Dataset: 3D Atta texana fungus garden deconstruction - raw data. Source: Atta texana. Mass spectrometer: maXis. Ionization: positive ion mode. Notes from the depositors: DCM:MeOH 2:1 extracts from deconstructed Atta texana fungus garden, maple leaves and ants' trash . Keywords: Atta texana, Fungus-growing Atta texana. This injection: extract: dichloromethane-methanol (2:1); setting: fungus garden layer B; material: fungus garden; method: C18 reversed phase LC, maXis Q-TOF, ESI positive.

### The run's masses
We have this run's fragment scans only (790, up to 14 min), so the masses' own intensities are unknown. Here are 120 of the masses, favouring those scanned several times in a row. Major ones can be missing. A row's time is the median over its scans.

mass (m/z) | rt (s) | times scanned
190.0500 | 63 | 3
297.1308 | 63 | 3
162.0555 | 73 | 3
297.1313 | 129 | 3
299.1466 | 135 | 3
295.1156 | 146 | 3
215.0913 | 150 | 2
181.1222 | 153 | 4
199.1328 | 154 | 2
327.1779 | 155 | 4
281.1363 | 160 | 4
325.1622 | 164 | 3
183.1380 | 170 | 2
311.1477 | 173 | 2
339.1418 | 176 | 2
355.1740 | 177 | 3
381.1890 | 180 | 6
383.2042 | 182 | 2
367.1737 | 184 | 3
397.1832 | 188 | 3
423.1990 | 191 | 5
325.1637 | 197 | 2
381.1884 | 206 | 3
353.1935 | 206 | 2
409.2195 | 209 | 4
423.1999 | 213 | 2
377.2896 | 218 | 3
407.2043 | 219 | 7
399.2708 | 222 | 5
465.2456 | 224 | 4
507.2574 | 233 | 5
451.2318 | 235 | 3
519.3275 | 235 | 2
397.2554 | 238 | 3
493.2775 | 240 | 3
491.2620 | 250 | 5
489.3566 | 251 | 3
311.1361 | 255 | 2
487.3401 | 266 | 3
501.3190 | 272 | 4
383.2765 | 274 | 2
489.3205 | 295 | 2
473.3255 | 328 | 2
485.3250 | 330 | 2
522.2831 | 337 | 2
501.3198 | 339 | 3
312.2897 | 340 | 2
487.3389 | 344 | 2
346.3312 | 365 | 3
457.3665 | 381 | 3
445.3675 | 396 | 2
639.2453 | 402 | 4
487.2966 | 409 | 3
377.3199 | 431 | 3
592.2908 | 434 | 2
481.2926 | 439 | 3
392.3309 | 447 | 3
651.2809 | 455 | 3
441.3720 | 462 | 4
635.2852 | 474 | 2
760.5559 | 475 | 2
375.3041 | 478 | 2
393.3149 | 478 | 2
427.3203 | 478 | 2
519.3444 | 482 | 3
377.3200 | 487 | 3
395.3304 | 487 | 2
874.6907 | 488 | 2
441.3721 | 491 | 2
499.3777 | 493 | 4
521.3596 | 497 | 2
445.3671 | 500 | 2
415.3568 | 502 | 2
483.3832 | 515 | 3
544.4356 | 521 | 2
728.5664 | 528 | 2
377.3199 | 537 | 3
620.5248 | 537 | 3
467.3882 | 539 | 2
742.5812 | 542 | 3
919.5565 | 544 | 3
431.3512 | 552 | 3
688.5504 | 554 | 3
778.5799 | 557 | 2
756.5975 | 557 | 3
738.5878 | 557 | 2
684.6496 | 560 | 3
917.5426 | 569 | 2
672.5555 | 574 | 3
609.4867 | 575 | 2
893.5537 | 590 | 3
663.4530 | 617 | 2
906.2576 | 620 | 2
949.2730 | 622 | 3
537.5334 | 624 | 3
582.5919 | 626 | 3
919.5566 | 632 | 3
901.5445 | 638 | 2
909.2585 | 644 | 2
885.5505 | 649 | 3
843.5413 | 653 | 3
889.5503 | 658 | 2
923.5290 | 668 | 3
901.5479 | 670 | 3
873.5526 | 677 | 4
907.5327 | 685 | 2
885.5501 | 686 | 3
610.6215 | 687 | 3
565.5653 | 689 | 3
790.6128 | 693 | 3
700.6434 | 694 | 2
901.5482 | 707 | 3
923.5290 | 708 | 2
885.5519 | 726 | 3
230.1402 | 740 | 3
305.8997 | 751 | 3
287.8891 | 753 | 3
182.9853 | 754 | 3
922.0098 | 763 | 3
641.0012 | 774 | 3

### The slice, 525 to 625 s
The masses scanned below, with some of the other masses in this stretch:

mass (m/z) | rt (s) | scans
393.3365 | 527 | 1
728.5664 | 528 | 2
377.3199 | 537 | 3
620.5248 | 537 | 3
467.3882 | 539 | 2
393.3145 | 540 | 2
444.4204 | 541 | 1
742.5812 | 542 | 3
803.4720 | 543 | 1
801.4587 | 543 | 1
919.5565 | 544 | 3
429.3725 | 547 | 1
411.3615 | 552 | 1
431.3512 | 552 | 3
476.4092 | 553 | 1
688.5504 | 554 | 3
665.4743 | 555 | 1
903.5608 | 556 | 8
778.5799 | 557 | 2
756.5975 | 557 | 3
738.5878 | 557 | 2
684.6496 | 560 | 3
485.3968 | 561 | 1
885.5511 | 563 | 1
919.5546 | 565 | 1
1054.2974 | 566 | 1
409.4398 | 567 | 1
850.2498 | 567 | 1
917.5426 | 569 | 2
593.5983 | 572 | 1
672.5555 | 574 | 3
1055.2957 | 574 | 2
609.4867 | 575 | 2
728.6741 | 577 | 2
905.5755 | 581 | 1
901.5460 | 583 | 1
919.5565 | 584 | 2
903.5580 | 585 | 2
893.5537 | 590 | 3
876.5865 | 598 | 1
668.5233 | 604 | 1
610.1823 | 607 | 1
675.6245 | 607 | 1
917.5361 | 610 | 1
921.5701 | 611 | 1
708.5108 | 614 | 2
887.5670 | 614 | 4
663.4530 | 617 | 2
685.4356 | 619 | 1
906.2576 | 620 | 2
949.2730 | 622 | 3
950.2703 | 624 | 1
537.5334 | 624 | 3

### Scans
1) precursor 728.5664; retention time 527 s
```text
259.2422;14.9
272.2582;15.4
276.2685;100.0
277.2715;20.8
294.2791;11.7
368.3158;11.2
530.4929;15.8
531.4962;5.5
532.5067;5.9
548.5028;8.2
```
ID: [M+H]+ of HexCer 35:2;O3, C41H77NO9. Estimated probability 0.96.
Assigned peaks: m/z 259.2422 C19H31+; m/z 272.2582 C16H34NO2+; m/z 276.2685 C19H34N+; m/z 294.2791 C19H36NO+; m/z 368.3158 C22H42NO3+; m/z 530.4929 C35H64NO2+; m/z 532.5067 C35H66NO2+; m/z 548.5028 C35H66NO3+

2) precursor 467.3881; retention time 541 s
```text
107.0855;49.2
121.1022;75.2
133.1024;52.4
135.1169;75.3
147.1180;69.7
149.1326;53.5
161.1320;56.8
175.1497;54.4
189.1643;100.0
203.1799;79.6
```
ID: Composition C32H51O2+; not identified further. Estimated probability 1.00.
Assigned peaks: m/z 107.0855 C8H11+; m/z 135.1169 C10H15+; m/z 149.1326 C11H17+; m/z 161.1320 C12H17+; m/z 189.1643 C14H21+; m/z 203.1799 C15H23+

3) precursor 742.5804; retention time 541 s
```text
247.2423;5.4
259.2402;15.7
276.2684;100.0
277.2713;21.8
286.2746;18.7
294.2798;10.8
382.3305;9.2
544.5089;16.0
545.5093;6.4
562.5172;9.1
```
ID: [M+H]+ of HexCer 36:2;O3, C42H79NO9. Estimated probability 0.96.
Assigned peaks: m/z 247.2423 C18H31+; m/z 276.2684 C19H34N+; m/z 286.2746 C17H36NO2+; m/z 294.2798 C19H36NO+; m/z 382.3305 C23H44NO3+; m/z 544.5089 C36H66NO2+; m/z 562.5172 C36H68NO3+

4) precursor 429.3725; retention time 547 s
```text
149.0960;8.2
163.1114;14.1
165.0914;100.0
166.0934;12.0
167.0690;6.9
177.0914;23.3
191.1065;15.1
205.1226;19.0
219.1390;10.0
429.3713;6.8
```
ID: Composition C29H49O2+; not identified further. Estimated probability 0.98.
Structure candidates for C29H48O2 [M+H]+, most likely first: 0.26 Cc1c(C)c2c(c(C)c1O)CCC(C)(C=CCC(C)CCCC(C)CCCC(C)C)O2; 0.74 none of these
Assigned peaks: m/z 149.0960 C10H13O+; m/z 163.1114 C11H15O+; m/z 165.0914 C10H13O2+; m/z 177.0914 C11H13O2+; m/z 191.1065 C12H15O2+; m/z 205.1226 C13H17O2+; m/z 429.3713 C29H49O2+ precursor

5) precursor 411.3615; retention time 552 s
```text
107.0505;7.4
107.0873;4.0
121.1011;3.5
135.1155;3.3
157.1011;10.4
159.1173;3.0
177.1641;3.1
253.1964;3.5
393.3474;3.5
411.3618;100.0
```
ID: Composition C29H47O+; not identified further. Estimated probability 0.97.
Structure candidates for C29H46O [M+H]+, most likely first: 0.15 7-dehydroporiferasterol, CCC(C=CC(C)C1CCC2C3=CC=C4CC(O)CCC4(C)C3CCC21C)C(C)C; 0.05 CCC(C=CC(C)C1CCC2C3=CCC4=CC(O)CCC4(C)C3CCC21C)C(C)C; 0.05 CCC(C=CC(C)C1CCC2=C3CC=C4CC(O)CCC4(C)C3CCC21C)C(C)C; 0.75 none of these
Assigned peaks: m/z 121.1011 C9H13+; m/z 157.1011 C12H13+; m/z 159.1173 C12H15+; m/z 177.1641 C13H21+; m/z 411.3618 C29H47O+ precursor

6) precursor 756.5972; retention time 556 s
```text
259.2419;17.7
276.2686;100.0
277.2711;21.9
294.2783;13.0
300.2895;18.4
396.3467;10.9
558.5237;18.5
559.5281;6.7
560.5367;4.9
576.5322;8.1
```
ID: Likely formula C43H81NO9 ([M+H]+, ion C43H82NO9+). Estimated probability 1.00.
Assigned peaks: m/z 259.2419 C19H31+; m/z 276.2686 C19H34N+; m/z 294.2783 C19H36NO+; m/z 300.2895 C18H38NO2+; m/z 396.3467 C24H46NO3+; m/z 558.5237 C37H68NO2+; m/z 560.5367 C37H70NO2+; m/z 576.5322 C37H70NO3+

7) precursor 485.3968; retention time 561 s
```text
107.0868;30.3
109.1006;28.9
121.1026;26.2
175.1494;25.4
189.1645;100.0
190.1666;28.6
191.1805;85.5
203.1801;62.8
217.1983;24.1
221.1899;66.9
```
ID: Composition C32H53O3+; not identified further. A better scan would help confirm this.

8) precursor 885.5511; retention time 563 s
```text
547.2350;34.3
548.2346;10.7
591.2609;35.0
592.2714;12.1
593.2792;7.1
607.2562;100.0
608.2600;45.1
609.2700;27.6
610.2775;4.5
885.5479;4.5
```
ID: Likely formula C55H72N4O6 ([M+H]+, ion C55H73N4O6+). Estimated probability 0.85. Likely class: Tetrapyrroles and derivatives.
Assigned peaks: m/z 547.2350 C33H31N4O4+; m/z 591.2609 C35H35N4O5+; m/z 592.2714 C37H38NO6+; m/z 607.2562 C35H35N4O6+; m/z 609.2700 C35H37N4O6+; m/z 885.5479 C55H73N4O6+ precursor

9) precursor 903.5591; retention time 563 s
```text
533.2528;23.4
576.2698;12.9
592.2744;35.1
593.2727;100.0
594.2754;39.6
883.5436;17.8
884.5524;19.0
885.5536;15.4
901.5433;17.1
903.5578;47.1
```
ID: Likely formula C55H74N4O7 ([M+H]+, ion C55H75N4O7+). Estimated probability 0.91. Likely class: Tetrapyrroles and derivatives.
Assigned peaks: m/z 576.2698 C32H38N3O7+; m/z 593.2727 C35H37N4O5+; m/z 885.5536 C55H73N4O6+; m/z 903.5578 C55H75N4O7+ precursor

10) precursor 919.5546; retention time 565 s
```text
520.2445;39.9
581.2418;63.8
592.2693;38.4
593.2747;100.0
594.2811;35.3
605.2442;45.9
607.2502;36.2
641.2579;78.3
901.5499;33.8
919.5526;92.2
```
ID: Likely formula C55H74N4O8 ([M+H]+, ion C55H75N4O8+). A better scan would help confirm this. Estimated probability 0.72.
Assigned peaks: m/z 520.2445 C29H34N3O6+; m/z 581.2418 C33H33N4O6+; m/z 592.2693 C37H38NO6+; m/z 593.2747 C35H37N4O5+; m/z 594.2811 C32H40N3O8+; m/z 641.2579 C35H37N4O8+; m/z 901.5499 C55H73N4O7+; m/z 919.5526 C55H75N4O8+ precursor

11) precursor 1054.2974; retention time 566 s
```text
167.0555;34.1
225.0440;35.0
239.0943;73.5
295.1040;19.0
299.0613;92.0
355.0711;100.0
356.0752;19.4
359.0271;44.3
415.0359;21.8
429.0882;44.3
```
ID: Reads as siloxane background ion. Estimated probability 0.95.

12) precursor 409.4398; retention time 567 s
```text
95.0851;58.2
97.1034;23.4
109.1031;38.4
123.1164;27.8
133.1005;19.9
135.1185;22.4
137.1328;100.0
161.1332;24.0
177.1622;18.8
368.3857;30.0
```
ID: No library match. No confident formula. Fragments with one fitting formula: 137.1328 C10H17+, 133.1005 C10H13+, 123.1164 C9H15+, 95.0851 C7H11+.

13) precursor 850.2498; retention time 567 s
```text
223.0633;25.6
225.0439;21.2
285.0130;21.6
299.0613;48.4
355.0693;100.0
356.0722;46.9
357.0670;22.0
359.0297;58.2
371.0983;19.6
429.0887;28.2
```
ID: Reads as siloxane background ion. Estimated probability 0.95.

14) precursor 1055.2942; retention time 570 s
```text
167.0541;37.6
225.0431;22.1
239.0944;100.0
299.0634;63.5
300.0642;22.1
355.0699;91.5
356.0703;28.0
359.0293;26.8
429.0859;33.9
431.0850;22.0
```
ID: Reads as siloxane background ion. Estimated probability 0.95.

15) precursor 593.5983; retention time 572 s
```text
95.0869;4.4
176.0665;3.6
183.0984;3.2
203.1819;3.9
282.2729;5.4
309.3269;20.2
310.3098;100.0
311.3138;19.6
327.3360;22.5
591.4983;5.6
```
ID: Best ion formula, uncertain: C38H77N2O2+. This spectrum alone may not be enough to confirm it. Estimated probability 0.66.
Structure candidates for C38H76N2O2 [M+H]+, most likely first: 0.45 CCCCCCCCCCCCCCCCCC(=O)NCCNC(=O)CCCCCCCCCCCCCCCCC; 0.03 N-(2-aminoethyl)-N-octadecanoyloctadecanamide, CCCCCCCCCCCCCCCCCC(=O)N(CCN)C(=O)CCCCCCCCCCCCCCCCC; 0.52 none of these
Assigned peaks: m/z 309.3269 C20H41N2+; m/z 310.3098 C20H40NO+; m/z 327.3360 C20H43N2O+

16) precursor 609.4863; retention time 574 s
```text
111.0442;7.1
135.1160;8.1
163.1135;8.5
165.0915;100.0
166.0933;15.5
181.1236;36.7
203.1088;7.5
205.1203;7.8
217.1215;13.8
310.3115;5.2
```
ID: Best ion formula, uncertain: C40H65O4+. A better scan would help confirm this. Estimated probability 0.88.
Assigned peaks: m/z 111.0442 C6H7O2+; m/z 135.1160 C10H15+; m/z 165.0915 C10H13O2+; m/z 217.1215 C14H17O2+

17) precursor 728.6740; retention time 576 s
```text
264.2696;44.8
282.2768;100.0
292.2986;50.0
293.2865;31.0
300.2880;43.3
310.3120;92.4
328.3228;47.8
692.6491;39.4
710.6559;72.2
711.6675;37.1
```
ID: Best ion formula, uncertain: C44H90NO6+. A better scan would help confirm this.

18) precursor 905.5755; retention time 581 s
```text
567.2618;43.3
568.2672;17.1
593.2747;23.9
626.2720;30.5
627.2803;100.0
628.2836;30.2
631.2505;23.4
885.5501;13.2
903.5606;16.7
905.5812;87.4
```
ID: Best ion formula, uncertain: C55H77N4O7+. Estimated probability 0.61.
Structure candidates for C55H76N4O7 [M+H]+, most likely first: 0.14 CCC1c2cc3[nH]c4c(c3C)C(=O)C(O)(C(=O)OC)c4c3nc(cc4[nH]c(cc(n2)C1C)c(C(C)=O)c4C)C(C)C3CCC(=O)OCC=C(C)CCCC(C)CCCC(C)CCCC(C)C; 0.06 C=Cc1c2[nH]c(c1C)C=C1NC(C3=c4[nH]c(c(C)c4C(=O)C3C(=O)OC)=Cc3[nH]c(c(=CO)c3CC)=C2O)C(CCC(=O)OCC=C(C)CCCC(C)CCCC(C)CCCC(C)C)C1C; 0.80 none of these
Assigned peaks: m/z 567.2618 C33H35N4O5+; m/z 593.2747 C35H37N4O5+; m/z 626.2720 C35H38N4O7+•; m/z 627.2803 C35H39N4O7+; m/z 905.5812 C55H77N4O7+ precursor

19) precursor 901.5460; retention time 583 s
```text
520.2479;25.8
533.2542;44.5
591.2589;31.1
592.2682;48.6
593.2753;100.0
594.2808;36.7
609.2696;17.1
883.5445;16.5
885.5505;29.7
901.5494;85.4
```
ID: Best ion formula, uncertain: C55H73N4O7+. Another ion of the same compound would help confirm this. Estimated probability 0.73.
Assigned peaks: m/z 520.2479 C34H34NO4+; m/z 591.2589 C35H35N4O5+; m/z 592.2682 C37H38NO6+; m/z 593.2753 C35H37N4O5+; m/z 609.2696 C35H37N4O6+; m/z 901.5494 C55H73N4O7+ precursor

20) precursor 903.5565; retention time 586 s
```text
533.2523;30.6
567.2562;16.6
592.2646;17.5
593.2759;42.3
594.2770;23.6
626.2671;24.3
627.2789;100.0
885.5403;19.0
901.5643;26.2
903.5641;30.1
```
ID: Likely formula C55H74N4O7 ([M+H]+, ion C55H75N4O7+). A better scan would help confirm this. Estimated probability 0.88.
Assigned peaks: m/z 592.2646 C35H36N4O5+•; m/z 593.2759 C35H37N4O5+; m/z 627.2789 C35H39N4O7+; m/z 903.5641 C55H75N4O7+ precursor

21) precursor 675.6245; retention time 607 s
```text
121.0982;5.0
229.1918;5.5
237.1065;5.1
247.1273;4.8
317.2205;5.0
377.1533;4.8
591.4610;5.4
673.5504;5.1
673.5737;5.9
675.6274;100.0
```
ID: Best ion formula, uncertain: C42H84NaO4+. Another ion of the same compound would help confirm this.

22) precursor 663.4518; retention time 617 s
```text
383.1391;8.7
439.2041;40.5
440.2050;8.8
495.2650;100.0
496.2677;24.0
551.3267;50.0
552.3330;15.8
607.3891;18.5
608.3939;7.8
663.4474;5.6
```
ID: Neutral formula C42H63O4P ([M+H]+); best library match Tris(2,4-di-tert-butylphenyl)phosphate, SMILES CC(C)(C)c1ccc(OP(=O)(Oc2ccc(C(C)(C)C)cc2C(C)(C)C)Oc2ccc(C(C)(C)C)cc2C(C)(C)C)c(C(C)(C)C)c1.
Assigned peaks: m/z 383.1391 C22H24O4P+; m/z 439.2041 C26H32O4P+; m/z 495.2650 C30H40O4P+; m/z 551.3267 C34H48O4P+; m/z 607.3891 C38H56O4P+; m/z 663.4474 C42H64O4P+ precursor

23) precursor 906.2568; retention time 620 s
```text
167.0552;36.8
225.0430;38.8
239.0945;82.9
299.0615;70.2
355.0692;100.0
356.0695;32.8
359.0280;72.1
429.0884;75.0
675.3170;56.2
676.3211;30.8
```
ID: Reads as siloxane background ion. Estimated probability 0.95.

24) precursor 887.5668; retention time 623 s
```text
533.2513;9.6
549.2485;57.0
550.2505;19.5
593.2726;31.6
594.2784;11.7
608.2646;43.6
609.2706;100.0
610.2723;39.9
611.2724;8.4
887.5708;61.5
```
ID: Best ion formula, uncertain: C55H75N4O6+. Estimated probability 0.73. Likely class: Tetrapyrroles and derivatives. A better scan would help confirm this.
Assigned peaks: m/z 549.2485 C33H33N4O4+; m/z 593.2726 C35H37N4O5+; m/z 608.2646 C35H36N4O6+•; m/z 609.2706 C35H37N4O6+; m/z 887.5708 C55H75N4O6+ precursor

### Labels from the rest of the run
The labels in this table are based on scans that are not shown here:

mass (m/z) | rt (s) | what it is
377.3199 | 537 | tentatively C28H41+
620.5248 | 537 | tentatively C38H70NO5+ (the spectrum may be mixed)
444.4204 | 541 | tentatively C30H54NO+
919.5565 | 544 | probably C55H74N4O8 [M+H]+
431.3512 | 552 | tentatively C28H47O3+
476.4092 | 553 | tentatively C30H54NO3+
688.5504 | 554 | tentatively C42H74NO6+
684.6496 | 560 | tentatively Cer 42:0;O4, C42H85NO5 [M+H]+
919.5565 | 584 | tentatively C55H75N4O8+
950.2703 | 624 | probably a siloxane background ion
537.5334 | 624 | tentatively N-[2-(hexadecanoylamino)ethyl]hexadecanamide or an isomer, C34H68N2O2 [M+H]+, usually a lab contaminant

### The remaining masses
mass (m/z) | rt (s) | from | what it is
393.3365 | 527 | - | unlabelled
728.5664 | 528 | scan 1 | HexCer 35:2;O3, C41H77NO9 [M+H]+
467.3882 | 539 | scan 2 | C32H51O2+
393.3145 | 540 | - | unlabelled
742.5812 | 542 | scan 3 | HexCer 36:2;O3, C42H79NO9 [M+H]+
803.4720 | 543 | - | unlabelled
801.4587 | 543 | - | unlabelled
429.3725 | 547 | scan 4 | C29H49O2+
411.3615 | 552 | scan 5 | C29H47O+
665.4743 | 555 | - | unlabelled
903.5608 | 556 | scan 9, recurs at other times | probably C55H74N4O7 [M+H]+ (perhaps background, or a peak's tail)
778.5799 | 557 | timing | probably [M+Na]+ of the molecule that gives 756.5975 (C43H81NO9)
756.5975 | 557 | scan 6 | probably C43H81NO9 [M+H]+
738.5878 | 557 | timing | probably [M+H-H2O]+ of the molecule that gives 756.5975 (C43H81NO9)
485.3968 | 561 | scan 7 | probably C32H53O3+
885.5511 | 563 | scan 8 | probably C55H72N4O6 [M+H]+
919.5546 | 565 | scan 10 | probably C55H74N4O8 [M+H]+
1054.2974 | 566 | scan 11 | probably a siloxane background ion
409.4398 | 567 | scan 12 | unlabelled
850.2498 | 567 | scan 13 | probably a siloxane background ion
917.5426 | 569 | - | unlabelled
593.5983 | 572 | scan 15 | tentatively C38H77N2O2+
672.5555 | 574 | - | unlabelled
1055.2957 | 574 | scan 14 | probably a siloxane background ion
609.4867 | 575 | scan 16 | tentatively C40H65O4+
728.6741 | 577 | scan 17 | tentatively C44H90NO6+
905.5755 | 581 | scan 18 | tentatively C55H77N4O7+
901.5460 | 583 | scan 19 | tentatively C55H73N4O7+
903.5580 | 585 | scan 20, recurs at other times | probably C55H74N4O7 [M+H]+ (perhaps background, or a peak's tail)
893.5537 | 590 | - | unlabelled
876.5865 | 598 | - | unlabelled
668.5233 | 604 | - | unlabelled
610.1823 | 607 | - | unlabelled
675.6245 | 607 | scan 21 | tentatively C42H84NaO4+
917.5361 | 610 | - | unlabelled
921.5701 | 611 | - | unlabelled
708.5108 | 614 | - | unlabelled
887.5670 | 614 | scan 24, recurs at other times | tentatively C55H75N4O6+ (perhaps background, or a peak's tail)
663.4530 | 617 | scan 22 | putatively Tris(2,4-di-tert-butylphenyl)phosphate, C42H63O4P [M+H]+, usually a lab contaminant
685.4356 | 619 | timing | probably [M+Na]+ of the molecule that gives 663.4530 (putatively Tris(2,4-di-tert-butylphenyl)phosphate), usually a lab contaminant
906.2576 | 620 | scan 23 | probably a siloxane background ion
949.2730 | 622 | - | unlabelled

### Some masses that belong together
- At 557 s, 3 masses probably come from one molecule, C43H81NO9: 756.5975 [M+H]+, 778.5799 [M+Na]+ and 738.5878 [M+H-H2O]+.
- At 617 s, 2 masses probably come from one molecule, putatively Tris(2,4-di-tert-butylphenyl)phosphate (C42H63O4P), usually a lab contaminant: 663.4530 [M+H]+ and 685.4356 [M+Na]+.